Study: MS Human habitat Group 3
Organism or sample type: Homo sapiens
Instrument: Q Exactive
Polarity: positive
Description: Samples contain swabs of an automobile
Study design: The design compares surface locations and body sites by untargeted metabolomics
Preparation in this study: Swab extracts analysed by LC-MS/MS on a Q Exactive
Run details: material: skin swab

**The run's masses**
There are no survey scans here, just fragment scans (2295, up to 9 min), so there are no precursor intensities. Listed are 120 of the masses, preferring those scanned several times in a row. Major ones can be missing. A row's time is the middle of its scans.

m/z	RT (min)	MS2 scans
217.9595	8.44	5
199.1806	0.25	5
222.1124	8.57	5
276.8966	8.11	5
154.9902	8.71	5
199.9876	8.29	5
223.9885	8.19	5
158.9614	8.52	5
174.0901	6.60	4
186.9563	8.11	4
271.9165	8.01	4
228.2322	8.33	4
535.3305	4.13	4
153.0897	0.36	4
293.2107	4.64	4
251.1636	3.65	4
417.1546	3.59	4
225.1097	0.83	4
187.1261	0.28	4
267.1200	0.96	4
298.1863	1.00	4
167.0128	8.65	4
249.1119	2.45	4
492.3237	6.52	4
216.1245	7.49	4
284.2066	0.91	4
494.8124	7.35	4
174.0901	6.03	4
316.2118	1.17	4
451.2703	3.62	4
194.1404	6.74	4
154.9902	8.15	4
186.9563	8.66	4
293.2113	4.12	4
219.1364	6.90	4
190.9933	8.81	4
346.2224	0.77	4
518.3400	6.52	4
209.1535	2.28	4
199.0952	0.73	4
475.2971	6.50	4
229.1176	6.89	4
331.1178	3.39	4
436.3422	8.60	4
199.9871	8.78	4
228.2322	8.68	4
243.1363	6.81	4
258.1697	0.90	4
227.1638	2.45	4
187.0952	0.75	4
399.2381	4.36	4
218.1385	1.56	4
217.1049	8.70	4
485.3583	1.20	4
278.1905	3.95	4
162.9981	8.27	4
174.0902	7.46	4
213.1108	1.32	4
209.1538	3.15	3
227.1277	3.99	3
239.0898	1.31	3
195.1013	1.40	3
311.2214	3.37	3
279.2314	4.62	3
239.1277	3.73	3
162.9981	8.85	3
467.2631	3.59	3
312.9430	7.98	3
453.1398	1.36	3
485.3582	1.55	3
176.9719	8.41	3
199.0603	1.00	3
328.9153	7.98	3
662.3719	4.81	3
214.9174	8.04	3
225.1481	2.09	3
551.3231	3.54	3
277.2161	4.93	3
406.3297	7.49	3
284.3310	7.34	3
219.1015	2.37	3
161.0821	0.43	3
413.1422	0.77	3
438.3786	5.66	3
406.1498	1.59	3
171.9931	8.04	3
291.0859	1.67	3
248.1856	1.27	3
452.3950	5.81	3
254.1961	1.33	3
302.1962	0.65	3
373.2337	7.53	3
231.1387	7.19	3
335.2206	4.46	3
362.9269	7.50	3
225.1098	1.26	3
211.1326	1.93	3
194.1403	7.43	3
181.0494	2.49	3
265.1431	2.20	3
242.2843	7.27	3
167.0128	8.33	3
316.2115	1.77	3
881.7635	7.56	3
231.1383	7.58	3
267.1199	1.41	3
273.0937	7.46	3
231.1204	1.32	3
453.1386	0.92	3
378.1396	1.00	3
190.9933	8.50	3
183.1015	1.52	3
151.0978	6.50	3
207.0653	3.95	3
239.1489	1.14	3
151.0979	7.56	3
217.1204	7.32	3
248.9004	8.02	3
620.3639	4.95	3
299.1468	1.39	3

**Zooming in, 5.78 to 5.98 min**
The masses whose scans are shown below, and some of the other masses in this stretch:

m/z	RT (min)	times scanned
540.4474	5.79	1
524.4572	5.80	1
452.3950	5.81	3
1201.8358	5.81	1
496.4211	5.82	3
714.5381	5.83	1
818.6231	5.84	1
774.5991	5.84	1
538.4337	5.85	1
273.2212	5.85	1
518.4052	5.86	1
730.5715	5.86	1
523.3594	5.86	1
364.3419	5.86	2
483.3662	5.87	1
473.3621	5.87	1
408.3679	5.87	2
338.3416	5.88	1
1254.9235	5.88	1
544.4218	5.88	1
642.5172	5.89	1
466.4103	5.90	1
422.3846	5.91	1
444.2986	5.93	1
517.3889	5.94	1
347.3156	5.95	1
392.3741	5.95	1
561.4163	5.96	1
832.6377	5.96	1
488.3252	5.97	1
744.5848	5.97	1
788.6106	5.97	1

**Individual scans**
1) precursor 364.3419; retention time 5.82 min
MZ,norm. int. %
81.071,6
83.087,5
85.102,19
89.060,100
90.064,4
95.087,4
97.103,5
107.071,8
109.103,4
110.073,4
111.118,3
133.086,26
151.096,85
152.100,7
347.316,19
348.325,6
[M+NH4]+ of C20H42O4; a weak lead is 2-[2-(2-tetradecoxyethoxy)ethoxy]ethanol, CCCCCCCCCCCCCCOCCOCCOCCO or something close to it. Likely class: Organooxygen compounds.
Peaks: 81.071 C6H9+ | 85.102 C6H13+ | 107.071 C4H11O3+ | 151.096 C6H15O4+ | 347.316 C20H43O4+ (loss of NH3)

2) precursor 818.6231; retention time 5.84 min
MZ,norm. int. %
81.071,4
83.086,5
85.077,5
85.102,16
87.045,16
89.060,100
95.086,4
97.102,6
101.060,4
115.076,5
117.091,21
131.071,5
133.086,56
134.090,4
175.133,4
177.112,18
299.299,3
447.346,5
C41H88NO14+; most likely C41H84O14 as [M+NH4]+. No structure assigned.
Peaks: 81.071 C6H9+ | 83.086 C6H11+ | 85.102 C6H13+ | 87.045 C4H7O2+ | 89.060 C4H9O2+ | 97.102 C7H13+ | 101.060 C5H9O2+ | 115.076 C6H11O2+ | 117.091 C6H13O2+ | 131.071 C6H11O3+ | 133.086 C6H13O3+ | 177.112 C8H17O4+ | 447.346 C28H47O4+
Chance of each structure for C41H84O14 [M+NH4]+: CCCCCCCCCCCCCCCOCCOCCOCCOCCOCCOCCOCCOCCOCCOCCOCCOCCOCCO 50% | something else 50%

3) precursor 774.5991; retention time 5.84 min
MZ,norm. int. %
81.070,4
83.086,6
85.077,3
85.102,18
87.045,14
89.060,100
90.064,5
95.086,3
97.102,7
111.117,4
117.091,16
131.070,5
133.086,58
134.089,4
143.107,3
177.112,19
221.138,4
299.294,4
Low-mass fragments fit 133.086 C6H13O3+, 117.091 C6H13O2+, 97.102 C7H13+, 89.060 C4H9O2+, 87.045 C4H7O2+, 85.102 C6H13+, 83.086 C6H11+. Often a marker: 133.086 (polyethylene glycol unit), 89.060 (polyethylene glycol unit); isomers are possible.

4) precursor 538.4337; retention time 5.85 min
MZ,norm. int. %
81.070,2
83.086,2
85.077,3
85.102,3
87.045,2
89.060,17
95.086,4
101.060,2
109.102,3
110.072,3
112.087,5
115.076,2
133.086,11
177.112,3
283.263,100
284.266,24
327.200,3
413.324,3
[M+NH4]+ of C28H56O8; a weak lead is CCCCCCCCCCCCCCCC(=O)OCCOCCOCCOCCOCCOCCO or something close to it.
Peaks: 95.086 C7H11+ | 283.263 C18H35O2+

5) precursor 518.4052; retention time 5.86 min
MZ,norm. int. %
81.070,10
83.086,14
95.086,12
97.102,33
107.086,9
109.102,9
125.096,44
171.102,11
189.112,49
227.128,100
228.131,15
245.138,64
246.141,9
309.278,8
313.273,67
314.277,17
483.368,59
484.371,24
Ion formula probably C28H56NO7+.
Peaks: 81.070 C6H9+ | 83.086 C6H11+ | 95.086 C7H11+ | 97.102 C7H13+ | 107.086 C8H11+ | 109.102 C8H13+ | 171.102 C9H15O3+ | 189.112 C9H17O4+ | 227.128 C12H19O4+ | 245.138 C12H21O5+ | 309.278 C20H37O2+ | 313.273 C19H37O3+ | 483.368 C28H51O6+ (loss of H2O + NH3)

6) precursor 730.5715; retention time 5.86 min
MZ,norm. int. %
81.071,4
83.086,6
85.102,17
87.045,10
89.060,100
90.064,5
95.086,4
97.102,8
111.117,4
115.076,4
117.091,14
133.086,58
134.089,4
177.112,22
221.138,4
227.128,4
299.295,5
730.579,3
[M+NH4]+ of C37H76O12; a weak lead is CCCCCCCCCCCCCCCOCCOCCOCCOCCOCCOCCOCCOCCOCCOCCOCCO or something close to it. Likely class: Organooxygen compounds.
Peaks: 83.086 C6H11+ | 85.102 C6H13+ | 87.045 C4H7O2+ | 89.060 C4H9O2+ | 97.102 C7H13+ | 117.091 C6H13O2+ | 133.086 C6H13O3+ | 177.112 C8H17O4+ | 221.138 C10H21O5+ | 227.128 C12H19O4+ | 299.295 C19H39O2+
Chance of each structure for C37H76O12 [M+NH4]+: CCCCCCCCCCCCCCCOCCOCCOCCOCCOCCOCCOCCOCCOCCOCCOCCO 41% | something else 59%

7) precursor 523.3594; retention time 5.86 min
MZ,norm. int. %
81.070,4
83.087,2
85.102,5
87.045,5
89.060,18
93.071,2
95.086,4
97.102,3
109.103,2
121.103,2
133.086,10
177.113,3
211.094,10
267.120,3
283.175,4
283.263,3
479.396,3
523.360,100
Ion formula probably C28H52NaO7+.
Peaks: 81.070 C6H9+ | 85.102 C6H13+ | 87.045 C4H7O2+ | 95.086 C7H11+ | 97.102 C7H13+ | 211.094 C9H16NaO4+ | 267.120 C12H20NaO5+ | 283.175 C12H27O7+ | 283.263 C18H35O2+ | 523.360 C28H52NaO7+ precursor

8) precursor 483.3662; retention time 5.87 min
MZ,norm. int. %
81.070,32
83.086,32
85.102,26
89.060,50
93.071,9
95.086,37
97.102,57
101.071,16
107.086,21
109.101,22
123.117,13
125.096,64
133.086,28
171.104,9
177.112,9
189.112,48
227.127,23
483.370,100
Ion formula probably C28H51O6+. Possibly formed in the source.
Peaks: 81.070 C6H9+ | 83.086 C6H11+ | 85.102 C6H13+ | 93.071 C7H9+ | 95.086 C7H11+ | 97.102 C7H13+ | 107.086 C8H11+ | 109.101 C8H13+ | 123.117 C9H15+ | 189.112 C9H17O4+ | 227.127 C12H19O4+ | 483.370 C28H51O6+ precursor

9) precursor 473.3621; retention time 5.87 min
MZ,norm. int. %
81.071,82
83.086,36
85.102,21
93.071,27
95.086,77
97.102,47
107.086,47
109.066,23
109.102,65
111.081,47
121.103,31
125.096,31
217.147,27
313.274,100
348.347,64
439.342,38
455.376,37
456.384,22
Composition C30H49O4+; not identified further. A better scan would help confirm this.
Peaks: 81.071 C6H9+ | 83.086 C6H11+ | 95.086 C7H11+ | 97.102 C7H13+ | 107.086 C8H11+ | 109.102 C8H13+ | 111.081 C7H11O+ | 313.274 C19H37O3+

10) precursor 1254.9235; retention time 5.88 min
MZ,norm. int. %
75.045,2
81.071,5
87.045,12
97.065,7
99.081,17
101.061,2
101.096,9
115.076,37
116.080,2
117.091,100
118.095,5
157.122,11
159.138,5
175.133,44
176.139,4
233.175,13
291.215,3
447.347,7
[M+NH4]+ of C63H128O22, probably CC(O)COC(C)COC(C)COC(C)COC(C)COC(C)COC(C)COC(C)COC(C)COC(C)COC(C)COC(C)COC(C)COC(C)COC(C)COC(C)COC(C)COC(C)COC(C)COC(C)COC(C)CO.
Peaks: 81.071 C6H9+ | 87.045 C4H7O2+ | 97.065 C6H9O+ | 99.081 C6H11O+ | 101.096 C6H13O+ | 115.076 C6H11O2+ | 117.091 C6H13O2+ | 157.122 C9H17O2+ | 159.138 C9H19O2+ | 175.133 C9H19O3+ | 233.175 C12H25O4+ | 447.347 C28H47O4+
Chance of each structure for C63H128O22 [M+NH4]+: CC(O)COC(C)COC(C)COC(C)COC(C)COC(C)COC(C)COC(C)COC(C)COC(C)COC(C)COC(C)COC(C)COC(C)COC(C)COC(C)COC(C)COC(C)COC(C)COC(C)COC(C)CO 76% | something else 24%

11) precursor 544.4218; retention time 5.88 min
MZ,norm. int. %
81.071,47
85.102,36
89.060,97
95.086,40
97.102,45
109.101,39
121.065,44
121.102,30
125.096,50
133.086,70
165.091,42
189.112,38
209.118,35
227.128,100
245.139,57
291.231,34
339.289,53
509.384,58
Ion formula probably C30H58NO7+. A better scan would help confirm this.
Peaks: 85.102 C6H13+ | 95.086 C7H11+ | 97.102 C7H13+ | 109.101 C8H13+ | 121.065 C8H9O+ | 121.102 C9H13+ | 165.091 C10H13O2+ | 189.112 C9H17O4+ | 209.118 C12H17O3+ | 227.128 C12H19O4+ | 245.139 C12H21O5+ | 291.231 C19H31O2+ | 339.289 C21H39O3+ | 509.384 C30H53O6+ (loss of H2O + NH3)

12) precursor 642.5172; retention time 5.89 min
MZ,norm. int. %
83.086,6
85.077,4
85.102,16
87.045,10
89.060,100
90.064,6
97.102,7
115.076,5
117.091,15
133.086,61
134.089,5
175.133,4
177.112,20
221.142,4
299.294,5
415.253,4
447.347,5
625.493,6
[M+NH4]+ of C33H68O10; a weak lead is CCCCCCCCCCCCCCCOCCOCCOCCOCCOCCOCCOCCOCCOCCO or something close to it.
Peaks: 83.086 C6H11+ | 85.102 C6H13+ | 87.045 C4H7O2+ | 89.060 C4H9O2+ | 97.102 C7H13+ | 115.076 C6H11O2+ | 117.091 C6H13O2+ | 133.086 C6H13O3+ | 175.133 C9H19O3+ | 177.112 C8H17O4+ | 299.294 C19H39O2+

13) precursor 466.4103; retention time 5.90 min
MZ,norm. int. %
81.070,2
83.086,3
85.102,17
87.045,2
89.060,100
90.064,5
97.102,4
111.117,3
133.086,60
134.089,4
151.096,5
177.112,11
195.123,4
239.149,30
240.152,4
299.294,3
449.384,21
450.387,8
[M+NH4]+ of C25H52O6; a weak lead is CCCCCCCCCCCCCCCOCCOCCOCCOCCOCCO or something close to it. Likely class: Organooxygen compounds.
Peaks: 85.102 C6H13+ | 151.096 C6H15O4+ | 239.149 C10H23O6+ | 449.384 C25H53O6+ (loss of NH3)

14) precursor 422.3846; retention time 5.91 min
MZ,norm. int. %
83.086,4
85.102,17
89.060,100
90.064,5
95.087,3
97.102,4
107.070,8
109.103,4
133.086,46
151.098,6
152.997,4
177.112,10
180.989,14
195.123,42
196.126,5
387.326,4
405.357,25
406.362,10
[M+NH4]+ of C23H48O5; a weak lead is 2-[2-[2-(2-pentadecoxyethoxy)ethoxy]ethoxy]ethanol, CCCCCCCCCCCCCCCOCCOCCOCCOCCO or something close to it. Likely class: Organooxygen compounds.
Peaks: 85.102 C6H13+ | 97.102 C7H13+ | 107.070 C4H11O3+ | 195.123 C8H19O5+ | 405.357 C23H49O5+ (loss of NH3)

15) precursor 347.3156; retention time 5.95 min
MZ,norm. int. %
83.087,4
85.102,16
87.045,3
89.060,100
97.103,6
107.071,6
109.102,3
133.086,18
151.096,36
Elutes with scan 1, and together they fit one molecule, C20H42O4, as [M+NH4]+ there and [M+H]+ here. Likely 2-[2-(2-tetradecoxyethoxy)ethoxy]ethanol, CCCCCCCCCCCCCCOCCOCCOCCO or a close isomer (C20H42O4, [M+H]+). Likely class: Organooxygen compounds.
Peaks: 85.102 C6H13+ | 151.096 C6H15O4+

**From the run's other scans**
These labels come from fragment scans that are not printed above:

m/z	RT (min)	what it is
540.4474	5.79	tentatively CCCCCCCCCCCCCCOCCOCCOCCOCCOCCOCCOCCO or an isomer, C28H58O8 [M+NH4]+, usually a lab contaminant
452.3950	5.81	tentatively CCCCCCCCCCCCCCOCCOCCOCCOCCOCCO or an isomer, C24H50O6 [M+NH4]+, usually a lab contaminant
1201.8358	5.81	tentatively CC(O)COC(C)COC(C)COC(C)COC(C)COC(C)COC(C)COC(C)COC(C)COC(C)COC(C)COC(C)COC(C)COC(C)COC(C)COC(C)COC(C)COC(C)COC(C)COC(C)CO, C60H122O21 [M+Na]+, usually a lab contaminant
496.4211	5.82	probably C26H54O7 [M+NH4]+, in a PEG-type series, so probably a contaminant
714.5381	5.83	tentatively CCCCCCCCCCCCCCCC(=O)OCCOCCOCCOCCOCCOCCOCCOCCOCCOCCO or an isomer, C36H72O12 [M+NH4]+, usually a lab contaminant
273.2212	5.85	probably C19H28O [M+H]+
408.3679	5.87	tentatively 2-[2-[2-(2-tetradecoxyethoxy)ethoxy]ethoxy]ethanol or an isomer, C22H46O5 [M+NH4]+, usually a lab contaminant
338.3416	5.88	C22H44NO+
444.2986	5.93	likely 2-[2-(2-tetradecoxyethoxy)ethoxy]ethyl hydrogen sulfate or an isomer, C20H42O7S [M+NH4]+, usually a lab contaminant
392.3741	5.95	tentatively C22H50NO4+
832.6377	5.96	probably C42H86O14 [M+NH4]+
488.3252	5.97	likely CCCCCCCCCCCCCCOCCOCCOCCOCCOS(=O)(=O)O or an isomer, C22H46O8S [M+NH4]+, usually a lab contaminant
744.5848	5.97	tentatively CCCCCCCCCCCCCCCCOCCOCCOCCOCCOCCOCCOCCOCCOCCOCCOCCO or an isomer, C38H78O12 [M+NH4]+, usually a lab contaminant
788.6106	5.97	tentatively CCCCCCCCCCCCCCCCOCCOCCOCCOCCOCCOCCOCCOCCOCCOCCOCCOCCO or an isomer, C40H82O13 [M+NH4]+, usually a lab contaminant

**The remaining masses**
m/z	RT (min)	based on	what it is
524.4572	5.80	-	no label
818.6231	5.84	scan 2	probably C41H84O14 [M+NH4]+
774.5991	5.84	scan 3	no label
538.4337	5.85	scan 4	tentatively CCCCCCCCCCCCCCCC(=O)OCCOCCOCCOCCOCCOCCO or an isomer, C28H56O8 [M+NH4]+, usually a lab contaminant
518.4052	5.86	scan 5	tentatively C28H56NO7+
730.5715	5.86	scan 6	tentatively CCCCCCCCCCCCCCCOCCOCCOCCOCCOCCOCCOCCOCCOCCOCCOCCO or an isomer, C37H76O12 [M+NH4]+, usually a lab contaminant
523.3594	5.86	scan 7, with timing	tentatively C28H52NaO7+, though it may just be [M+2Na-H]+ of the molecule that gives 496.4211 (C26H54O7)
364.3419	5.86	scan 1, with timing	probably [M+NH4]+ of the molecule that gives 347.3156 (likely 2-[2-(2-tetradecoxyethoxy)ethoxy]ethanol or an isomer), usually a lab contaminant
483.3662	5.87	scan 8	tentatively C28H51O6+
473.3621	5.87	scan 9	probably C30H49O4+
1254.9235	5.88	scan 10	likely CC(O)COC(C)COC(C)COC(C)COC(C)COC(C)COC(C)COC(C)COC(C)COC(C)COC(C)COC(C)COC(C)COC(C)COC(C)COC(C)COC(C)COC(C)COC(C)COC(C)COC(C)CO, C63H128O22 [M+NH4]+, usually a lab contaminant
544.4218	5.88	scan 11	tentatively C30H58NO7+
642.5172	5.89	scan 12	tentatively CCCCCCCCCCCCCCCOCCOCCOCCOCCOCCOCCOCCOCCOCCO or an isomer, C33H68O10 [M+NH4]+, usually a lab contaminant
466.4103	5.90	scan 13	tentatively CCCCCCCCCCCCCCCOCCOCCOCCOCCOCCO or an isomer, C25H52O6 [M+NH4]+, usually a lab contaminant
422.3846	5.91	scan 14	tentatively 2-[2-[2-(2-pentadecoxyethoxy)ethoxy]ethoxy]ethanol or an isomer, C23H48O5 [M+NH4]+, usually a lab contaminant
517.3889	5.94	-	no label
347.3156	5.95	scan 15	likely 2-[2-(2-tetradecoxyethoxy)ethoxy]ethanol or an isomer, C20H42O4 [M+H]+, usually a lab contaminant
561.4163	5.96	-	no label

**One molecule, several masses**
- At 5.95 min, 2 masses probably come from one molecule, likely 2-[2-(2-tetradecoxyethoxy)ethoxy]ethanol or an isomer (C20H42O4), usually a lab contaminant: 347.3156 [M+H]+ and 364.3419 [M+NH4]+.